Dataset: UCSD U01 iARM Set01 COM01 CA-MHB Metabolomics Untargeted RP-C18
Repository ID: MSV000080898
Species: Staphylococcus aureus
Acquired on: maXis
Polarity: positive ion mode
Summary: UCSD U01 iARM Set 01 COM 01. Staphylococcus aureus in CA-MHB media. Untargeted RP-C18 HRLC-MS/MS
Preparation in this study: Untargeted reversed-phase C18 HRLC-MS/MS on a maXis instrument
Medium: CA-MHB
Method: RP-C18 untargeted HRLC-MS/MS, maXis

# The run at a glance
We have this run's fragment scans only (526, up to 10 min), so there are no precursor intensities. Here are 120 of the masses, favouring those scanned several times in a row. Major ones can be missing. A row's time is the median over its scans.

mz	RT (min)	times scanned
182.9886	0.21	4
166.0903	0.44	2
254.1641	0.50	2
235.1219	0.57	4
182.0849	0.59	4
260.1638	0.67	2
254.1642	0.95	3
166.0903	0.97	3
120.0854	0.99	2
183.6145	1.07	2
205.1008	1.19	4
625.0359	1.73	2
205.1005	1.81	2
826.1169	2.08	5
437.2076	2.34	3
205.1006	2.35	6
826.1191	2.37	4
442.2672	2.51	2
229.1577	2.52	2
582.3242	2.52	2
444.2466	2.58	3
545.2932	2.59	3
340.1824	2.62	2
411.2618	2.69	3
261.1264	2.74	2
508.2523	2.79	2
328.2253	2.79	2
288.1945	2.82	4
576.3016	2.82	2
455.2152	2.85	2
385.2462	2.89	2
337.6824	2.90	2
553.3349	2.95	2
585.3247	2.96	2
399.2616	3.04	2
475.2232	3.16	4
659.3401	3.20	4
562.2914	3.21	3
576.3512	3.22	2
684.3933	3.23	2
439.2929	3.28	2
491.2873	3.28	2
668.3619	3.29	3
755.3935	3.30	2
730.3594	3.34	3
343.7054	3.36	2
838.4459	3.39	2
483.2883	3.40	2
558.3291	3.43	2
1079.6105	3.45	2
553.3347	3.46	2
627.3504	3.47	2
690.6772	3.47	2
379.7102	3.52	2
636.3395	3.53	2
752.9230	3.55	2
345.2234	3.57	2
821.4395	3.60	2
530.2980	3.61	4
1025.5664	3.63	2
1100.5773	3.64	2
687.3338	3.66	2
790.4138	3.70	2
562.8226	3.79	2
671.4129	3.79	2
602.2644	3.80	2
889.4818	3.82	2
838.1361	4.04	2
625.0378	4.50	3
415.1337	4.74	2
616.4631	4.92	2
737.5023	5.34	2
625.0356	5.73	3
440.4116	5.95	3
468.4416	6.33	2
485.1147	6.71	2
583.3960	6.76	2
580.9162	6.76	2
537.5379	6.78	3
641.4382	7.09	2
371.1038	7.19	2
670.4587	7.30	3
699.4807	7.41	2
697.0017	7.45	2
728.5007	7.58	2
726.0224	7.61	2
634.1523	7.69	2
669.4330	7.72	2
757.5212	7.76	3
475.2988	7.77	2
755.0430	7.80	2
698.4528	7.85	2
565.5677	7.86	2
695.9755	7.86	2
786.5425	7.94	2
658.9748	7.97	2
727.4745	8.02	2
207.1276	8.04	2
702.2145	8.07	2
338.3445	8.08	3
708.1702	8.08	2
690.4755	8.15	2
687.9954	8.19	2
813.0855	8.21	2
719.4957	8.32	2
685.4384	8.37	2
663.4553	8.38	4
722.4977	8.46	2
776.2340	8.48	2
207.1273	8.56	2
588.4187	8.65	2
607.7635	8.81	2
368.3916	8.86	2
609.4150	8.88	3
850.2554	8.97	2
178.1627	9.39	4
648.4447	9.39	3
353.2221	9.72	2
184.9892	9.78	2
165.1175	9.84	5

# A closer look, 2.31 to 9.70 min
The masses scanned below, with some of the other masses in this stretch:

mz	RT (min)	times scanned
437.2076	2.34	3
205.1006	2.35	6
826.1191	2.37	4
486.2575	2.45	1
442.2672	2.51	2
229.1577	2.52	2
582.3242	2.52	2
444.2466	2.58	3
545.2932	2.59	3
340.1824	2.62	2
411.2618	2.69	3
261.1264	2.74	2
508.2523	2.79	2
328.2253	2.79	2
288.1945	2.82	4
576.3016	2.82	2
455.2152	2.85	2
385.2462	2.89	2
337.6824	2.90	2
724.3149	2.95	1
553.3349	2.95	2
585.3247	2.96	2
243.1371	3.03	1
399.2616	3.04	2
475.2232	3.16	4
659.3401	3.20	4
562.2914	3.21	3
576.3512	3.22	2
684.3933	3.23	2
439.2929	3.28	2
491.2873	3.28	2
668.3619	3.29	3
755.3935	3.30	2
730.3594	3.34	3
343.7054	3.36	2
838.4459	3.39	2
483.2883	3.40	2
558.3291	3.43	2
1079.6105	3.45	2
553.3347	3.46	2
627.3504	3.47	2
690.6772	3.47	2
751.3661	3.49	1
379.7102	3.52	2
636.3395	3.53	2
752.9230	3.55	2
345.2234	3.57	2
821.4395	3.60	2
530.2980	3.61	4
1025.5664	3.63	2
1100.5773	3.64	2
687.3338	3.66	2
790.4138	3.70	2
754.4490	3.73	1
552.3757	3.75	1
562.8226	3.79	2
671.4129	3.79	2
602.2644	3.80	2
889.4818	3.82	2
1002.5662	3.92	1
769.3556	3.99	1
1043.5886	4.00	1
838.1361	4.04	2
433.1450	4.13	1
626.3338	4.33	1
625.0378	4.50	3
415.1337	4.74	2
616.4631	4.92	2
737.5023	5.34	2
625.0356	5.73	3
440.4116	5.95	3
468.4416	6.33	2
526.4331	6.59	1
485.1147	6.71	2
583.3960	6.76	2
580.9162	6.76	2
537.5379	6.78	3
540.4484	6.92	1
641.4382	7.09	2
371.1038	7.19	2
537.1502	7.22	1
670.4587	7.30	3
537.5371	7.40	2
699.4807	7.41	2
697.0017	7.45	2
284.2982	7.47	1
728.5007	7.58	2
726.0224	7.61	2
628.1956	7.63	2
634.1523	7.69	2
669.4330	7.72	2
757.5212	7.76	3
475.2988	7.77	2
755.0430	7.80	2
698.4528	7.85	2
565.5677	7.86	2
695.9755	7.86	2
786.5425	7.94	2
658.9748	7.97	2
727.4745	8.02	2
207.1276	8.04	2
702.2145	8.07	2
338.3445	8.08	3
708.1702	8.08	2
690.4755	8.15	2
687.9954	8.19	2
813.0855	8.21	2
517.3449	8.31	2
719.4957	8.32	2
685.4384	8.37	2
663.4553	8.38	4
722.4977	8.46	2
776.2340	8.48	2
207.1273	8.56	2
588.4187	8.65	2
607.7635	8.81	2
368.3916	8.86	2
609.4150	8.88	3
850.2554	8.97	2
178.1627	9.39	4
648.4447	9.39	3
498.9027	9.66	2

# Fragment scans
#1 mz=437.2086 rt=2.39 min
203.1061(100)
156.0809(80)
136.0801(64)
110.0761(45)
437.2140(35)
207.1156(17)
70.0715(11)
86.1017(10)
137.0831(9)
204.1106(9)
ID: Ion C20H29N4O7+, likely [M+H]+ of C20H28N4O7; structure open. A better scan would help confirm this. Estimated probability 0.72.
Structure candidates for C20H28N4O7 [M+H]+, most likely first: CC(NC(=O)C(N)Cc1ccc(O)cc1)C(=O)N1CCCC1C(=O)NC(CO)C(=O)O (in silico) 10%; other 90%
Annotated peaks: m/z 156.0809 C11H10N+; m/z 203.1061 C13H15O2+; m/z 207.1156 C16H15+

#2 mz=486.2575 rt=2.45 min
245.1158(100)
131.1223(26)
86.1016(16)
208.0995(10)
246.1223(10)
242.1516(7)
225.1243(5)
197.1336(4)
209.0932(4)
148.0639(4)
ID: Best ion formula, uncertain: C21H36N5O8+. Estimated probability 0.54.
Annotated peaks: m/z 197.1336 C15H17+; m/z 209.0932 C10H13N2O3+; m/z 225.1243 C11H17N2O3+; m/z 246.1223 C13H16N3O2+

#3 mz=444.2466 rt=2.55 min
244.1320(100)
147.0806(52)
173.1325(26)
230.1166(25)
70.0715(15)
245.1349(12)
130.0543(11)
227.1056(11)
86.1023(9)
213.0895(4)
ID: Ion C19H34N5O7+, likely [M+H]+ of C19H33N5O7; structure open. A better scan would help confirm this. Estimated probability 0.78.
Annotated peaks: m/z 147.0806 C10H11O+; m/z 173.1325 C13H17+

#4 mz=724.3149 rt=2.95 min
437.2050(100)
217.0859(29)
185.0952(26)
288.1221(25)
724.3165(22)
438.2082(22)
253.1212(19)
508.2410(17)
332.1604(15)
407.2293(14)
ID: Ion C31H46N7O13+, likely [M+H]+ of C31H45N7O13; structure open. Estimated probability 0.89. Likely class: Polypeptides.
Structure candidates for C31H45N7O13 [M+H]+, most likely first: CC(NC(=O)C(CCC(=O)O)NC(=O)C(N)CO)C(=O)N1CCCC1C(=O)NC(CO)C(=O)NC(Cc1ccccc1)C(=O)NC(CO)C(=O)O (in silico) 16%; CC(NC(=O)C(CO)NC(=O)C(N)CCC(=O)O)C(=O)N1CCCC1C(=O)NC(CO)C(=O)NC(Cc1ccccc1)C(=O)NC(CO)C(=O)O (in silico) 4%; other 80%
Annotated peaks: m/z 185.0952 C13H13O+; m/z 217.0859 C13H13O3+; m/z 724.3165 C31H46N7O13+ (precursor)

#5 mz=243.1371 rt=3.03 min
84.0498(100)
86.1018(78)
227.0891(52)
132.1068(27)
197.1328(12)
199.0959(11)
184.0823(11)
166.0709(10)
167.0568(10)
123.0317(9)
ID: Best ion formula, uncertain: C11H19N2O4+. This spectrum alone may not be enough to confirm it. Much of the strong signal is not assigned to this ion.

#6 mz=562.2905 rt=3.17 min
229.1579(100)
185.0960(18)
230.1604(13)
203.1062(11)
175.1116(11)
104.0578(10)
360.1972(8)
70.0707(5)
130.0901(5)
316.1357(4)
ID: Ion C24H44N5O8S+, likely [M+H]+ of C24H43N5O8S; structure open. Estimated probability 0.90.
Annotated peaks: m/z 175.1116 C12H15O+; m/z 185.0960 C13H13O+; m/z 203.1062 C13H15O2+; m/z 229.1579 C16H21O+

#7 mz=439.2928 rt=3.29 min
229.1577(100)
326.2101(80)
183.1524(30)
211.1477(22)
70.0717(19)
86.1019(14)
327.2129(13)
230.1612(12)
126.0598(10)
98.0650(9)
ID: Ion C22H39N4O5+, likely [M+H]+ of C22H38N4O5; structure open. Estimated probability 0.97.
Structure candidates for C22H38N4O5 [M+H]+, most likely first: CC(C)CC(N)C(=O)N1CCCC1C(=O)N1CCCC1C(=O)NC(CC(C)C)C(=O)O 9%; CCC(C)C(N)C(=O)N1CCCC1C(=O)N1CCCC1C(=O)NC(CC(C)C)C(=O)O (in silico) 7%; CCC(C)C(NC(=O)C1CCCN1C(=O)C1CCCN1C(=O)C(N)CC(C)C)C(=O)O (in silico) 4%; CCC(C)C(N)C(=O)N1CCCC1C(=O)N1CCCC1C(=O)NC(C(=O)O)C(C)CC (in silico) 4%; other 76%
Annotated peaks: m/z 211.1477 C16H19+

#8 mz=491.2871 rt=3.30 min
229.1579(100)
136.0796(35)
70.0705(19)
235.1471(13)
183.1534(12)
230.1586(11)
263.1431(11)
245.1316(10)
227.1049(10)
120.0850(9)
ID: Ion C25H39N4O6+, likely [M+H]+ of C25H38N4O6; structure open. Estimated probability 0.94.
Structure candidates for C25H38N4O6 [M+H]+, most likely first: tyrosyl-l-valyl-l-prolyl-l-leucine, CC(C)CC(NC(=O)C1CCCN1C(=O)C(NC(=O)C(N)Cc1ccc(O)cc1)C(C)C)C(=O)O 13%; CCC(C)C(NC(=O)C1CCCN1C(=O)C(NC(=O)C(N)Cc1ccc(O)cc1)C(C)C)C(=O)O (in silico) 6%; other 81%
Annotated peaks: m/z 229.1579 C16H21O+; m/z 235.1471 C18H19+; m/z 245.1316 C19H17+; m/z 263.1431 C19H19O+

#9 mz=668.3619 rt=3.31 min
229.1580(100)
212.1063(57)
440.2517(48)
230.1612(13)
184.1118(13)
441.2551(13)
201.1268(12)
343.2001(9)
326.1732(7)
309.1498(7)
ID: Ion C30H50N7O10+, likely [M+H]+ of C30H49N7O10; structure open. Estimated probability 1.00.
Annotated peaks: m/z 184.1118 C13H14N+; m/z 201.1268 C14H17O+; m/z 212.1063 C14H14NO+; m/z 229.1580 C16H21O+

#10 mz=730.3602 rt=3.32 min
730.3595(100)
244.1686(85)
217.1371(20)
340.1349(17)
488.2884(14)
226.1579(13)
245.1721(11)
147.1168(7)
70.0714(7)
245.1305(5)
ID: Ion C35H52N7O8S+, likely [M+H]+ of C35H51N7O8S; structure open. Estimated probability 0.96.
Structure candidates for C35H51N7O8S [M+H]+, most likely first: CSCCC(NC(=O)C1CCC(=O)N1)C(=O)N1CCCC1C(=O)NC(Cc1ccccc1)C(=O)N1CCCC1C(=O)NC(CCCCN)C(=O)O (in silico) 23%; other 77%
Annotated peaks: m/z 147.1168 C11H15+; m/z 217.1371 C10H21N2OS+; m/z 226.1579 C16H20N+; m/z 730.3595 C35H52N7O8S+ (precursor)

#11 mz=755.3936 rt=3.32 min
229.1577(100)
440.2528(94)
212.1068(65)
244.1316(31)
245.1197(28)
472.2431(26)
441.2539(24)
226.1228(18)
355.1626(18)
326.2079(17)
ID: Ion C33H55N8O12+, likely [M+H]+ of C33H54N8O12; structure open. Estimated probability 0.95.
Annotated peaks: m/z 212.1068 C14H14NO+; m/z 226.1228 C15H16NO+

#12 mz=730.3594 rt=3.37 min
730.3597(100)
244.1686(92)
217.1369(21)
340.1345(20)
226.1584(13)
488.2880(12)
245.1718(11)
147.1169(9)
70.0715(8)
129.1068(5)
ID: Ion C35H52N7O8S+, likely [M+H]+ of C35H51N7O8S; structure open. Estimated probability 0.96.
Structure candidates for C35H51N7O8S [M+H]+, most likely first: CSCCC(NC(=O)C1CCC(=O)N1)C(=O)N1CCCC1C(=O)NC(Cc1ccccc1)C(=O)N1CCCC1C(=O)NC(CCCCN)C(=O)O (in silico) 23%; other 77%
Annotated peaks: m/z 147.1169 C11H15+; m/z 217.1369 C10H21N2OS+; m/z 226.1584 C16H20N+; m/z 730.3597 C35H52N7O8S+ (precursor)

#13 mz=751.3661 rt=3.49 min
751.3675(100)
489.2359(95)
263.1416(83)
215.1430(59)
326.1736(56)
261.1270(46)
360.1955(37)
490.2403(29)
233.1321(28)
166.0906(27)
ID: [M+H]+ of C38H50N6O10; a weak lead is CC(C)C(NC(=O)C1CCCN1C(=O)C(N)Cc1ccc(O)cc1)C(=O)NC(CCC(=O)O)C(=O)N1CCCC1C(=O)NC(Cc1ccccc1)C(=O)O or something close to it. Estimated probability 0.53.
Annotated peaks: m/z 215.1430 C15H19O+; m/z 233.1321 C18H17+; m/z 261.1270 C19H17O+; m/z 751.3675 C38H51N6O10+ (precursor)

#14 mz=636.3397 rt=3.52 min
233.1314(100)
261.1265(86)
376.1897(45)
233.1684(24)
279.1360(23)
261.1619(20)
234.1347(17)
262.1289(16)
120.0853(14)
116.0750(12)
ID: Ion C34H46N5O7+, likely [M+H]+ of C34H45N5O7; structure open. Estimated probability 0.99.
Structure candidates for C34H45N5O7 [M+H]+, most likely first: CCC(C)C(NC(=O)C(N)Cc1ccccc1)C(=O)N1CCCC1C(=O)NC(Cc1ccc(O)cc1)C(=O)N1CCCC1C(=O)O (in silico) 7%; CC(C)CC(NC(=O)C(N)Cc1ccccc1)C(=O)N1CCCC1C(=O)NC(Cc1ccc(O)cc1)C(=O)N1CCCC1C(=O)O (in silico) 5%; other 88%
Annotated peaks: m/z 233.1314 C18H17+; m/z 261.1265 C19H17O+

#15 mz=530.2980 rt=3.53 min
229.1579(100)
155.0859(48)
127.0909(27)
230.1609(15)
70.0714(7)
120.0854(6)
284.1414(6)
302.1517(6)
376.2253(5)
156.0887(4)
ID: Ion C27H40N5O6+, likely [M+H]+ of C27H39N5O6; structure open. Estimated probability 0.98. Likely class: Polypeptides.
Structure candidates for C27H39N5O6 [M+H]+, most likely first: CCC(C)C(NC(=O)C1CCCN1C(=O)C(Cc1ccccc1)NC(=O)C1CCCN1C(=O)CN)C(=O)O 49%; CC(C)CC(NC(=O)C1CCCN1C(=O)C(Cc1ccccc1)NC(=O)C1CCCN1C(=O)CN)C(=O)O 21%; other 30%
Annotated peaks: m/z 155.0859 C12H11+; m/z 229.1579 C16H21O+

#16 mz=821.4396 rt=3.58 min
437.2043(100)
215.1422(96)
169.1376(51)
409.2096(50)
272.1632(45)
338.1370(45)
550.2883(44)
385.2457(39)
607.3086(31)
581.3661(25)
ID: Ion C38H61N8O12+, likely [M+H]+ of C38H60N8O12; structure open. Estimated probability 0.93.
Structure candidates for C38H60N8O12 [M+H]+, most likely first: CC(C)CC(NC(=O)C(NC(=O)C1CCCN1C(=O)C(CCC(=O)O)NC(=O)C1CCC(=O)N1)C(C)C)C(=O)NCC(=O)N1CCCC1C(=O)NC(C(=O)O)C(C)C (in silico) 20%; other 80%
Annotated peaks: m/z 215.1422 C15H19O+

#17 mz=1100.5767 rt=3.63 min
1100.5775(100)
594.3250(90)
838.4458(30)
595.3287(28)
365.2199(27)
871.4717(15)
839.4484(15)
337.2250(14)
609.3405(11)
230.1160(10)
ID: Ion formula C55H78N11O13+; adduct and structure open. Estimated probability 0.98.

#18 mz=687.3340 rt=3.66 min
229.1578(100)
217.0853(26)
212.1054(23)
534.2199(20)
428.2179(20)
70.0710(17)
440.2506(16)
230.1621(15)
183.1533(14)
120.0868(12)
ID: Formula only (level 4): C35H40F2N10O3, [M+H]+.
Annotated peaks: m/z 183.1533 C12H20F+

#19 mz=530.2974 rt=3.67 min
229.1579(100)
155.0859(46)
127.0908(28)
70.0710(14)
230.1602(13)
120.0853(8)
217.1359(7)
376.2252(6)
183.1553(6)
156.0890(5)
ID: Ion C27H40N5O6+, likely [M+H]+ of C27H39N5O6; structure open. Estimated probability 0.95.
Structure candidates for C27H39N5O6 [M+H]+, most likely first: CCC(C)C(NC(=O)C1CCCN1C(=O)C(Cc1ccccc1)NC(=O)C1CCCN1C(=O)CN)C(=O)O 49%; CC(C)CC(NC(=O)C1CCCN1C(=O)C(Cc1ccccc1)NC(=O)C1CCCN1C(=O)CN)C(=O)O 21%; other 30%
Annotated peaks: m/z 155.0859 C12H11+; m/z 229.1579 C16H21O+

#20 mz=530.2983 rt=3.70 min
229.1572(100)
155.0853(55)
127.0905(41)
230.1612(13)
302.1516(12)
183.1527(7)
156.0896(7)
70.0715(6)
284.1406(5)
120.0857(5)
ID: Ion C27H40N5O6+, likely [M+H]+ of C27H39N5O6; structure open. Estimated probability 0.98.
Structure candidates for C27H39N5O6 [M+H]+, most likely first: CCC(C)C(NC(=O)C1CCCN1C(=O)C(Cc1ccccc1)NC(=O)C1CCCN1C(=O)CN)C(=O)O 49%; CC(C)CC(NC(=O)C1CCCN1C(=O)C(Cc1ccccc1)NC(=O)C1CCCN1C(=O)CN)C(=O)O 21%; other 30%
Annotated peaks: m/z 155.0853 C12H11+; m/z 284.1406 C16H18N3O2+

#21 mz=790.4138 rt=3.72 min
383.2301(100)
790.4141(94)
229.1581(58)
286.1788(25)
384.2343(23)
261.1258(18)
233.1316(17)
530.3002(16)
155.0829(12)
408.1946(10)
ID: [M+H]+ of C41H55N7O9; probably CCC(C)C(NC(=O)C1CCCN1C(=O)CNC(=O)C1CCCN1C(=O)C(Cc1ccccc1)NC(=O)C1CCCN1C(=O)C(N)Cc1ccc(O)cc1)C(=O)O or a near isomer. Estimated probability 0.71.
Annotated peaks: m/z 155.0829 C7H11N2O2+; m/z 229.1581 C16H21O+; m/z 233.1316 C18H17+; m/z 790.4141 C41H56N7O9+ (precursor)

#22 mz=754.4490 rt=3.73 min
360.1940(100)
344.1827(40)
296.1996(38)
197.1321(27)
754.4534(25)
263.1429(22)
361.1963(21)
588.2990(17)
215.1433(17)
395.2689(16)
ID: Best ion formula, uncertain: C39H60N7O8+. Estimated probability 0.71.
Annotated peaks: m/z 197.1321 C15H17+; m/z 215.1433 C15H19O+; m/z 263.1429 C19H19O+; m/z 588.2990 C29H42N5O8+; m/z 754.4534 C39H60N7O8+ (precursor)

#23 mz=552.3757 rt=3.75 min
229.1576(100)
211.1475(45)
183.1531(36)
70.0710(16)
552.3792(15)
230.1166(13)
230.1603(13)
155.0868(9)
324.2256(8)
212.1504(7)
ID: Ion C28H50N5O6+, likely [M+H]+ of C28H49N5O6; structure open. Estimated probability 0.88.
Structure candidates for C28H49N5O6 [M+H]+, most likely first: CC(C)CC(N)C(=O)N1CCCC1C(=O)NC(CC(C)C)C(=O)N1CCCC1C(=O)NC(CC(C)C)C(=O)O 11%; CCC(C)C(N)C(=O)N1CCCC1C(=O)NC(C(=O)N1CCCC1C(=O)NC(C(=O)O)C(C)CC)C(C)CC (in silico) 4%; other 85%
Annotated peaks: m/z 155.0868 C12H11+; m/z 211.1475 C16H19+; m/z 324.2256 C12H30N5O5+; m/z 552.3792 C28H50N5O6+ (precursor)

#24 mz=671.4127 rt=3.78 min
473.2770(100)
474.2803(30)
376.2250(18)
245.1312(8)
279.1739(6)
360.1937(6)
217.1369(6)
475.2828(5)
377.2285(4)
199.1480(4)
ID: [M+H]+ of C35H54N6O7; a weak lead is CC(C)CC(NC(=O)C(Cc1ccccc1)NC(=O)C1CCCN1C(=O)C1CCCN1C(=O)C(NC(=O)C(N)C(C)C)C(C)C)C(=O)O or something close to it. Estimated probability 0.58. Likely class: Polypeptides.
Annotated peaks: m/z 199.1480 C15H19+; m/z 245.1312 C19H17+; m/z 279.1739 C20H23O+; m/z 473.2770 C25H37N4O5+

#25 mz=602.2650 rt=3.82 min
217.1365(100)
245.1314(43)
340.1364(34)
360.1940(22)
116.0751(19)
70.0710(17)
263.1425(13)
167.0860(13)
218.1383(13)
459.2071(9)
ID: Ion C29H40N5O7S+, likely [M+H]+ of C29H39N5O7S; structure open. Estimated probability 0.97.
Structure candidates for C29H39N5O7S [M+H]+, most likely first: CSCCC(NC(=O)C1CCC(=O)N1)C(=O)N1CCCC1C(=O)NC(Cc1ccccc1)C(=O)N1CCCC1C(=O)O (in silico) 22%; other 78%
Annotated peaks: m/z 217.1365 C10H21N2OS+; m/z 340.1364 C20H22NO2S+

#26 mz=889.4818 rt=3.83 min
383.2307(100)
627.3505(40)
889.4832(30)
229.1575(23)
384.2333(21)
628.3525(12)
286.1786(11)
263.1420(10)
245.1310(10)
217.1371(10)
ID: [M+H]+ of C46H64N8O10; a weak lead is CCC(C)C(NC(=O)C1CCCN1C(=O)CNC(=O)C1CCCN1C(=O)C(Cc1ccccc1)NC(=O)C1CCCN1C(=O)C(Cc1ccc(O)cc1)NC(=O)C(N)C(C)C)C(=O)O or something close to it. Estimated probability 0.51. Likely class: Carboxylic acids and derivatives.
Structure candidates for C46H64N8O10 [M+H]+, most likely first: CCC(C)C(NC(=O)C1CCCN1C(=O)CNC(=O)C1CCCN1C(=O)C(Cc1ccccc1)NC(=O)C1CCCN1C(=O)C(Cc1ccc(O)cc1)NC(=O)C(N)C(C)C)C(=O)O 38%; other 62%

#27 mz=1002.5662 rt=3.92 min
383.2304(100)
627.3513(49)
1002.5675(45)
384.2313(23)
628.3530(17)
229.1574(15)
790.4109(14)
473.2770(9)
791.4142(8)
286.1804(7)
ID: Ion C52H76N9O11+, likely [M+H]+ of C52H75N9O11; structure open. Estimated probability 0.88.
Annotated peaks: m/z 286.1804 C18H24NO2+; m/z 1002.5675 C52H76N9O11+ (precursor)

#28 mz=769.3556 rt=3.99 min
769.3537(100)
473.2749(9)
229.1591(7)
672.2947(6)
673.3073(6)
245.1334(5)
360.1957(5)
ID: Ion C39H50N6NaO9+, likely [M+Na]+ of C39H50N6O9; structure open. This ion alone may not settle the call. Estimated probability 0.88.
Annotated peaks: m/z 229.1591 C16H21O+; m/z 769.3537 C39H50N6NaO9+ (precursor)

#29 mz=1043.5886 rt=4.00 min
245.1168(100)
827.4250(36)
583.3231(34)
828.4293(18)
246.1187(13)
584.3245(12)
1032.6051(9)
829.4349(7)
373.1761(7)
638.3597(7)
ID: Best ion formula, uncertain: C54H79N10O11+. This ion alone may not settle the call. Estimated probability 0.54.
Annotated peaks: m/z 245.1168 C15H17O3+

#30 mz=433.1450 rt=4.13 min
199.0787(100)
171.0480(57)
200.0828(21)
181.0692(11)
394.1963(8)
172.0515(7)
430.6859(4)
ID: [M+H]+ of C21H24N2O6S, probably CCOc1ccc2ccccc2c1C(=O)NC(C(=O)O)C1NC(C(=O)O)C(C)(C)S1. Estimated probability 0.70.
Structure candidates for C21H24N2O6S [M+H]+, most likely first: CCOc1ccc2ccccc2c1C(=O)NC(C(=O)O)C1NC(C(=O)O)C(C)(C)S1 70%; other 30%
Annotated peaks: m/z 171.0480 C8H11O2S+; m/z 181.0692 C10H13OS+; m/z 199.0787 C10H15O2S+

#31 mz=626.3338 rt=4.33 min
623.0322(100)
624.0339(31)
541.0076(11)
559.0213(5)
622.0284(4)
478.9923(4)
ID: Best ion formula, uncertain: C31H44N7O7+. Much of the strong signal is not assigned to this ion.

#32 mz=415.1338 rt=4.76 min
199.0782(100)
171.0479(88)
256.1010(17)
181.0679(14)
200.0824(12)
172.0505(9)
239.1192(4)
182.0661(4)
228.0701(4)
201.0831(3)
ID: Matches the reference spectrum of nafcillin. Formula C21H22N2O5S, ion [M+H]+, structure CCOc1ccc2ccccc2c1C(=O)NC1C(=O)N2C1SC(C)(C)C2C(=O)O.
Annotated peaks: m/z 171.0479 C8H11O2S+; m/z 181.0679 C10H13OS+; m/z 199.0782 C10H15O2S+; m/z 239.1192 C15H15N2O+; m/z 256.1010 C12H18NO3S+

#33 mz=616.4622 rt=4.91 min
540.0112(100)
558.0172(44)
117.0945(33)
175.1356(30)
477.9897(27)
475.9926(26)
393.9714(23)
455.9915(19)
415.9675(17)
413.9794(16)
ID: Ion formula C30H66NO11+; adduct and structure open. Much of the strong signal is not assigned to this ion.

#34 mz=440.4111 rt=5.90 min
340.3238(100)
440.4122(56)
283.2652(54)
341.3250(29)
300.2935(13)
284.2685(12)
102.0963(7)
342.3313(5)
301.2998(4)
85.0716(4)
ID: Ion C27H54NO3+, likely [M+H]+ of C27H53NO3; structure open. Estimated probability 0.93.
Structure candidates for C27H53NO3 [M+H]+, most likely first: CCCCCCCCCCCCCCCC(=O)OCCN1C(C)(C)CC(O)CC1(C)C (in silico) 20%; other 80%
Annotated peaks: m/z 283.2652 C18H35O2+; m/z 340.3238 C21H42NO2+; m/z 440.4122 C27H54NO3+ (precursor)

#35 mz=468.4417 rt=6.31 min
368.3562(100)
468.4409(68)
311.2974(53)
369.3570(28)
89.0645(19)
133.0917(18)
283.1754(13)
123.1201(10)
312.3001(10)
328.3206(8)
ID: Ion formula C29H58NO3+; adduct and structure open. A better scan would help confirm this. Much of the strong signal is not assigned to this ion.

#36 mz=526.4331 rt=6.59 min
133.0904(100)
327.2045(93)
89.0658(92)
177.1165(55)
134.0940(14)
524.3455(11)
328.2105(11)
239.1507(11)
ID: Ion formula C27H60NO8+; adduct and structure open. A better scan would help confirm this. Much of the strong signal is not assigned to this ion.

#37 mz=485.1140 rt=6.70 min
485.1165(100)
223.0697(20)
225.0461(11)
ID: Reads as siloxane background ion. Estimated probability 0.95.

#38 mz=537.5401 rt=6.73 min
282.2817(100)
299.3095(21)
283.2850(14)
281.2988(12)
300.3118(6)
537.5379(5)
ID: Ion C34H69N2O2+, likely [M+H]+ of C34H68N2O2; structure open. Estimated probability 1.00.
Structure candidates for C34H68N2O2 [M+H]+, most likely first: N-[2-(hexadecanoylamino)ethyl]hexadecanamide, CCCCCCCCCCCCCCCC(=O)NCCNC(=O)CCCCCCCCCCCCCCC 60%; other 40%
Annotated peaks: m/z 282.2817 C18H36NO+; m/z 537.5379 C34H69N2O2+ (precursor)

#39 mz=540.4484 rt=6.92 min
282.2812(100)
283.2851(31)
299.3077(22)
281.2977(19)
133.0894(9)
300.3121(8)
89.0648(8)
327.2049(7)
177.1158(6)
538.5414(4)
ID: Best ion formula, uncertain: C28H62NO8+. Estimated probability 0.54.
Annotated peaks: m/z 282.2812 C18H36NO+

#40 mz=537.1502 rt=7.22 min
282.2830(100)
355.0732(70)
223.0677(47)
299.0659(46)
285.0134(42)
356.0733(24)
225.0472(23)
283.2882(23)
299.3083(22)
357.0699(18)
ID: Reads as siloxane background ion. A better scan would help confirm this. Estimated probability 0.93.

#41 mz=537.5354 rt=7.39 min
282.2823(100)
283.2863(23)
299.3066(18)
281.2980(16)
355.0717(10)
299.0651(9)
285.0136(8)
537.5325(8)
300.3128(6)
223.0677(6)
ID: Ion formula C34H69N2O2+; adduct and structure open. A better scan would help confirm this. Much of the strong signal is not assigned to this ion.

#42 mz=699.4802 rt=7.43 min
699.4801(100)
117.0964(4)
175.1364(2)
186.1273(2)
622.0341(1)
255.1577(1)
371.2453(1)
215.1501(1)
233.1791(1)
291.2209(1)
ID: Reads as siloxane background ion. A better scan would help confirm this. Estimated probability 0.90.

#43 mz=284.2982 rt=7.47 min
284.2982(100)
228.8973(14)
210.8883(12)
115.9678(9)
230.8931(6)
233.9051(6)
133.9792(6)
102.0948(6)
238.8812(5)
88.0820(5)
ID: Reads as inorganic or metal-containing ion. A better scan would help confirm this. Estimated probability 0.77.

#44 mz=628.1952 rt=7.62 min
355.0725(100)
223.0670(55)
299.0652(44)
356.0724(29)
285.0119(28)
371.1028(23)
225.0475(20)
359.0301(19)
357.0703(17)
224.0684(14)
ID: Reads as siloxane background ion. Estimated probability 0.95.

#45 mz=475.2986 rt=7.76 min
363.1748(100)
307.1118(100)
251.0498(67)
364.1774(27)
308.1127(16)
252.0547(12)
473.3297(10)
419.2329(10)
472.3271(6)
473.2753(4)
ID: Ion C28H44O4P+, likely [M+H]+ of C28H43O4P; structure open. Estimated probability 0.90.
Annotated peaks: m/z 307.1118 C16H20O4P+; m/z 363.1748 C20H28O4P+; m/z 419.2329 C24H36O4P+ (C4H8 lost)

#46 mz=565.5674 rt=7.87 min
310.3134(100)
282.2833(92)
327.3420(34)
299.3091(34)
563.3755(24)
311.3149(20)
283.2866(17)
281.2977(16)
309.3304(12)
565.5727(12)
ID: Best ion formula, uncertain: C36H73N2O2+. This spectrum alone may not be enough to confirm it. Much of the strong signal is not assigned to this ion.

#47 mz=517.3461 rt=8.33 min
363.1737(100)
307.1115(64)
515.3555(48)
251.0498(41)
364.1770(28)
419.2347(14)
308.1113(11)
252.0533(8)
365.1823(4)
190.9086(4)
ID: Ion C31H50O4P+, likely [M+H]+ of C31H49O4P; structure open. Estimated probability 0.95.
Structure candidates for C31H49O4P [M+H]+, most likely first: CC(C)OP(=O)(Oc1ccc(C(C)(C)C)cc1C(C)(C)C)Oc1ccc(C(C)(C)C)cc1C(C)(C)C (in silico) 14%; CCCOP(=O)(Oc1ccc(C(C)(C)C)cc1C(C)(C)C)Oc1ccc(C(C)(C)C)cc1C(C)(C)C (in silico) 6%; other 80%
Annotated peaks: m/z 307.1115 C16H20O4P+; m/z 363.1737 C20H28O4P+; m/z 419.2347 C24H36O4P+ (C7H14 lost)

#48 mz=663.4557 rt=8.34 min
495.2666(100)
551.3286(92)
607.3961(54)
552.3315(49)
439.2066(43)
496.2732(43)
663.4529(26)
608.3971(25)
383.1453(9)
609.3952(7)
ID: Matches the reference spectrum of Tris(2,4-di-tert-butylphenyl)phosphate. Formula C42H63O4P, ion [M+H]+, structure CC(C)(C)c1ccc(OP(=O)(Oc2ccc(C(C)(C)C)cc2C(C)(C)C)Oc2ccc(C(C)(C)C)cc2C(C)(C)C)c(C(C)(C)C)c1.
Annotated peaks: m/z 439.2066 C26H32O4P+; m/z 495.2666 C30H40O4P+; m/z 551.3286 C34H48O4P+; m/z 607.3961 C38H56O4P+ (C4H8 lost); m/z 663.4529 C42H64O4P+ (precursor)

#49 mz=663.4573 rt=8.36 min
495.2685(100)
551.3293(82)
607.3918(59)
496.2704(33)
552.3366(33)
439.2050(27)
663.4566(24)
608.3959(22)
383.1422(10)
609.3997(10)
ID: Neutral formula C42H63O4P ([M+H]+); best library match Tris(2,4-di-tert-butylphenyl)phosphate, SMILES CC(C)(C)c1ccc(OP(=O)(Oc2ccc(C(C)(C)C)cc2C(C)(C)C)Oc2ccc(C(C)(C)C)cc2C(C)(C)C)c(C(C)(C)C)c1.
Annotated peaks: m/z 383.1422 C22H24O4P+; m/z 439.2050 C26H32O4P+; m/z 495.2685 C30H40O4P+; m/z 551.3293 C34H48O4P+; m/z 607.3918 C38H56O4P+ (C4H8 lost); m/z 663.4566 C42H64O4P+ (precursor)

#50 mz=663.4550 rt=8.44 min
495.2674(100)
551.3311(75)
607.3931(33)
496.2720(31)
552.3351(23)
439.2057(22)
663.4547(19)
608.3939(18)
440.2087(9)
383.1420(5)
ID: Putatively Tris(2,4-di-tert-butylphenyl)phosphate (C42H63O4P, [M+H]+): CC(C)(C)c1ccc(OP(=O)(Oc2ccc(C(C)(C)C)cc2C(C)(C)C)Oc2ccc(C(C)(C)C)cc2C(C)(C)C)c(C(C)(C)C)c1.
Annotated peaks: m/z 383.1420 C22H24O4P+; m/z 439.2057 C26H32O4P+; m/z 495.2674 C30H40O4P+; m/z 551.3311 C34H48O4P+; m/z 607.3931 C38H56O4P+ (C4H8 lost); m/z 663.4547 C42H64O4P+ (precursor)

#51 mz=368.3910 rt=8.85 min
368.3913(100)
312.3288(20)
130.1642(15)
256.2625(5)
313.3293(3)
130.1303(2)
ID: Ion C24H50NO+, likely [M+H]+ of C24H49NO; structure open. Estimated probability 0.98.
Annotated peaks: m/z 256.2625 C16H34NO+; m/z 312.3288 C20H42NO+ (C4H8 lost); m/z 368.3913 C24H50NO+ (precursor)

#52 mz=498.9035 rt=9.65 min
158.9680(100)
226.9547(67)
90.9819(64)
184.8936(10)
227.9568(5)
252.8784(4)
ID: Reads as salt cluster ion. A better scan would help confirm this. Estimated probability 0.77.

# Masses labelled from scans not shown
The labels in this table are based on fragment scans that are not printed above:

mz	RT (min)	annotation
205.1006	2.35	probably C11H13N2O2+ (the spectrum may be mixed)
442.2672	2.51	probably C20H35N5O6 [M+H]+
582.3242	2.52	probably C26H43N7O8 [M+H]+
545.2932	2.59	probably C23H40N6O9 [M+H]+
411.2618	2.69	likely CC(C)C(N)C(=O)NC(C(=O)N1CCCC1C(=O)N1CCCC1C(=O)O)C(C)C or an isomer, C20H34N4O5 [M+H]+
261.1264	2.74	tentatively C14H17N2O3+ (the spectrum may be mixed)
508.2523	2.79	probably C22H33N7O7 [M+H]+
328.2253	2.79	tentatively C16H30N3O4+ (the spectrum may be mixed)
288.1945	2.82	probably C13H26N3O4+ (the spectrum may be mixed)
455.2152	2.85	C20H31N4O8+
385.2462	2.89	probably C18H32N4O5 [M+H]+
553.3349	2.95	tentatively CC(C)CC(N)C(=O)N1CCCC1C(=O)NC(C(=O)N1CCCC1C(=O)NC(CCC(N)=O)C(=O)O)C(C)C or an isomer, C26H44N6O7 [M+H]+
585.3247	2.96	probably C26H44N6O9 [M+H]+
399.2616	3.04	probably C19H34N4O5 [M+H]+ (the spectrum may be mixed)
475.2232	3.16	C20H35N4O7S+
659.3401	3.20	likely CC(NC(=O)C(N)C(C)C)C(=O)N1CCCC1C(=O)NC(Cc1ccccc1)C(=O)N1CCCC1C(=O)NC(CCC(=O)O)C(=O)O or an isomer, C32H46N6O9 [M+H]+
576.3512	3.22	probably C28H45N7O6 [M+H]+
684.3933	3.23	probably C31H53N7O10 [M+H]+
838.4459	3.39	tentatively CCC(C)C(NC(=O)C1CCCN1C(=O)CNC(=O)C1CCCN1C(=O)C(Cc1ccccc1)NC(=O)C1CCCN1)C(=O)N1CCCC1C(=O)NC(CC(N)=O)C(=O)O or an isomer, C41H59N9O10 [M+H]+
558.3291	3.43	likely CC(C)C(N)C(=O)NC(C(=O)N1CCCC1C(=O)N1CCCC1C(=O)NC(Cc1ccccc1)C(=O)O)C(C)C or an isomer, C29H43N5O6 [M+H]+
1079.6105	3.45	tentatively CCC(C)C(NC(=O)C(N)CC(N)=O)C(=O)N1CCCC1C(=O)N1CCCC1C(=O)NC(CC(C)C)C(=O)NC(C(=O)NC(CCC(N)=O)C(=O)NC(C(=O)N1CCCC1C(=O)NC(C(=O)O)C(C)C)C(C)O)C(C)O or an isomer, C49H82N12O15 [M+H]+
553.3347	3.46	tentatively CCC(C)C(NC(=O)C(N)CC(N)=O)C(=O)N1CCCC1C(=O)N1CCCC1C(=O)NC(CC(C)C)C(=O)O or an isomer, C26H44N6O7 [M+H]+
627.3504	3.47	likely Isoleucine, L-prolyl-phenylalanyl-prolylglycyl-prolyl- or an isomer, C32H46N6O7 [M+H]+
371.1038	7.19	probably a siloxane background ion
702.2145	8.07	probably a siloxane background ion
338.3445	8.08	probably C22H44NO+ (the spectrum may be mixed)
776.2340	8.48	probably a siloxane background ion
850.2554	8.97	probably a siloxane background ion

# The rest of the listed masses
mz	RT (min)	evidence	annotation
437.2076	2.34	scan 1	probably C20H28N4O7 [M+H]+
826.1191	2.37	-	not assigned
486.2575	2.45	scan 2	tentatively C21H36N5O8+
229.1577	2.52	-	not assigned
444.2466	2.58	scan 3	probably C19H33N5O7 [M+H]+
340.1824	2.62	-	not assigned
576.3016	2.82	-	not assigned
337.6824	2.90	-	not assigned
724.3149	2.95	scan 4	probably C31H45N7O13 [M+H]+
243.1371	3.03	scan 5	tentatively C11H19N2O4+ (the spectrum may be mixed)
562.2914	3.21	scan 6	probably C24H43N5O8S [M+H]+
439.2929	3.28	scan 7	probably C22H38N4O5 [M+H]+
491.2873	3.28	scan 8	probably C25H38N4O6 [M+H]+
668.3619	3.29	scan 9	probably C30H49N7O10 [M+H]+
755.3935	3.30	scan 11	probably C33H54N8O12 [M+H]+
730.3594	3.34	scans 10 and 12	probably C35H51N7O8S [M+H]+
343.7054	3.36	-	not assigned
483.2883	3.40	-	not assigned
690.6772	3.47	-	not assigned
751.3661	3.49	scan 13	tentatively CC(C)C(NC(=O)C1CCCN1C(=O)C(N)Cc1ccc(O)cc1)C(=O)NC(CCC(=O)O)C(=O)N1CCCC1C(=O)NC(Cc1ccccc1)C(=O)O or an isomer, C38H50N6O10 [M+H]+
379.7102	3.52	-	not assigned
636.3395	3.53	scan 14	probably C34H45N5O7 [M+H]+
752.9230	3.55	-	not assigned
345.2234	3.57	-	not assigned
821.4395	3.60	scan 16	probably C38H60N8O12 [M+H]+
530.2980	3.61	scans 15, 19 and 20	probably C27H39N5O6 [M+H]+
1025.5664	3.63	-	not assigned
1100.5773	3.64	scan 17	C55H78N11O13+
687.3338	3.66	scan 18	probably C35H40F2N10O3 [M+H]+
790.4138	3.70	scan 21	likely CCC(C)C(NC(=O)C1CCCN1C(=O)CNC(=O)C1CCCN1C(=O)C(Cc1ccccc1)NC(=O)C1CCCN1C(=O)C(N)Cc1ccc(O)cc1)C(=O)O or an isomer, C41H55N7O9 [M+H]+
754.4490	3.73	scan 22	tentatively C39H60N7O8+
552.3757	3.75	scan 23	probably C28H49N5O6 [M+H]+
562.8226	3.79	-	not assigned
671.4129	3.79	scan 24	tentatively CC(C)CC(NC(=O)C(Cc1ccccc1)NC(=O)C1CCCN1C(=O)C1CCCN1C(=O)C(NC(=O)C(N)C(C)C)C(C)C)C(=O)O or an isomer, C35H54N6O7 [M+H]+
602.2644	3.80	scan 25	probably C29H39N5O7S [M+H]+
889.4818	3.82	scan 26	tentatively CCC(C)C(NC(=O)C1CCCN1C(=O)CNC(=O)C1CCCN1C(=O)C(Cc1ccccc1)NC(=O)C1CCCN1C(=O)C(Cc1ccc(O)cc1)NC(=O)C(N)C(C)C)C(=O)O or an isomer, C46H64N8O10 [M+H]+
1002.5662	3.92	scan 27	probably C52H75N9O11 [M+H]+
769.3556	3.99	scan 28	probably C39H50N6O9 [M+Na]+
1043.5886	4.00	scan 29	tentatively C54H79N10O11+
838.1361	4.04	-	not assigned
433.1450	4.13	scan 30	likely CCOc1ccc2ccccc2c1C(=O)NC(C(=O)O)C1NC(C(=O)O)C(C)(C)S1, C21H24N2O6S [M+H]+
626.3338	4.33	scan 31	tentatively C31H44N7O7+ (the spectrum may be mixed)
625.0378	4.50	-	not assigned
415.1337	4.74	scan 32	putatively nafcillin, C21H22N2O5S [M+H]+
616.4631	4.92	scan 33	probably C30H66NO11+ (the spectrum may be mixed)
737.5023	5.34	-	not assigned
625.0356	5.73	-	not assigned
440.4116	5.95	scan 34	probably C27H53NO3 [M+H]+
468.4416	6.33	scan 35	probably C29H58NO3+ (the spectrum may be mixed)
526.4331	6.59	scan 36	probably C27H60NO8+ (the spectrum may be mixed)
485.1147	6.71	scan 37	probably a siloxane background ion
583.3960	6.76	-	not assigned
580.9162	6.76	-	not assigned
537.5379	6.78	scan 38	probably C34H68N2O2 [M+H]+
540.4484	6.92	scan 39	tentatively C28H62NO8+
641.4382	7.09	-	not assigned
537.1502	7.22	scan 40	probably a siloxane background ion
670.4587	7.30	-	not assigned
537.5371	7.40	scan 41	probably C34H69N2O2+ (the spectrum may be mixed)
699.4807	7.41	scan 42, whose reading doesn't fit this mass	not assigned
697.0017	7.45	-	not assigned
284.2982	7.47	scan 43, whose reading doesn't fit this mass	not assigned
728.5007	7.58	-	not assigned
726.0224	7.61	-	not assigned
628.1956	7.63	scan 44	probably a siloxane background ion
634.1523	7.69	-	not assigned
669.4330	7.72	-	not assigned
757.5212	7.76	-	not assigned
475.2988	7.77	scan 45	probably C28H43O4P [M+H]+
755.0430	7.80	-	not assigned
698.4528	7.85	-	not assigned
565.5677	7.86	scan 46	tentatively C36H73N2O2+ (the spectrum may be mixed)
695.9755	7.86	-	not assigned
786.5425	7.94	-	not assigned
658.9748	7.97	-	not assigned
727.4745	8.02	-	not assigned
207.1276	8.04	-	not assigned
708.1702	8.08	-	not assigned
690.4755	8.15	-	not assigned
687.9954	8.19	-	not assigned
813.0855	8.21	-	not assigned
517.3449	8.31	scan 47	probably C31H49O4P [M+H]+
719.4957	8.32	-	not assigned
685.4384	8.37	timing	probably [M+Na]+ of the molecule that gives 663.4553 (putatively Tris(2,4-di-tert-butylphenyl)phosphate), usually a lab contaminant
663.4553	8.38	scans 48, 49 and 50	putatively Tris(2,4-di-tert-butylphenyl)phosphate, C42H63O4P [M+H]+, usually a lab contaminant
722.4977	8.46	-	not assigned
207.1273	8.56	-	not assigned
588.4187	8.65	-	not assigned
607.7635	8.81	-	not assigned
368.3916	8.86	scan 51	probably C24H49NO [M+H]+
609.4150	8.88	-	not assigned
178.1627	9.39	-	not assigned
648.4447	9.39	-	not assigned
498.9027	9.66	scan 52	probably a salt cluster ion

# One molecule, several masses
- At 8.38 min, 2 masses probably come from one molecule, putatively Tris(2,4-di-tert-butylphenyl)phosphate (C42H63O4P), usually a lab contaminant: 663.4553 [M+H]+ and 685.4384 [M+Na]+.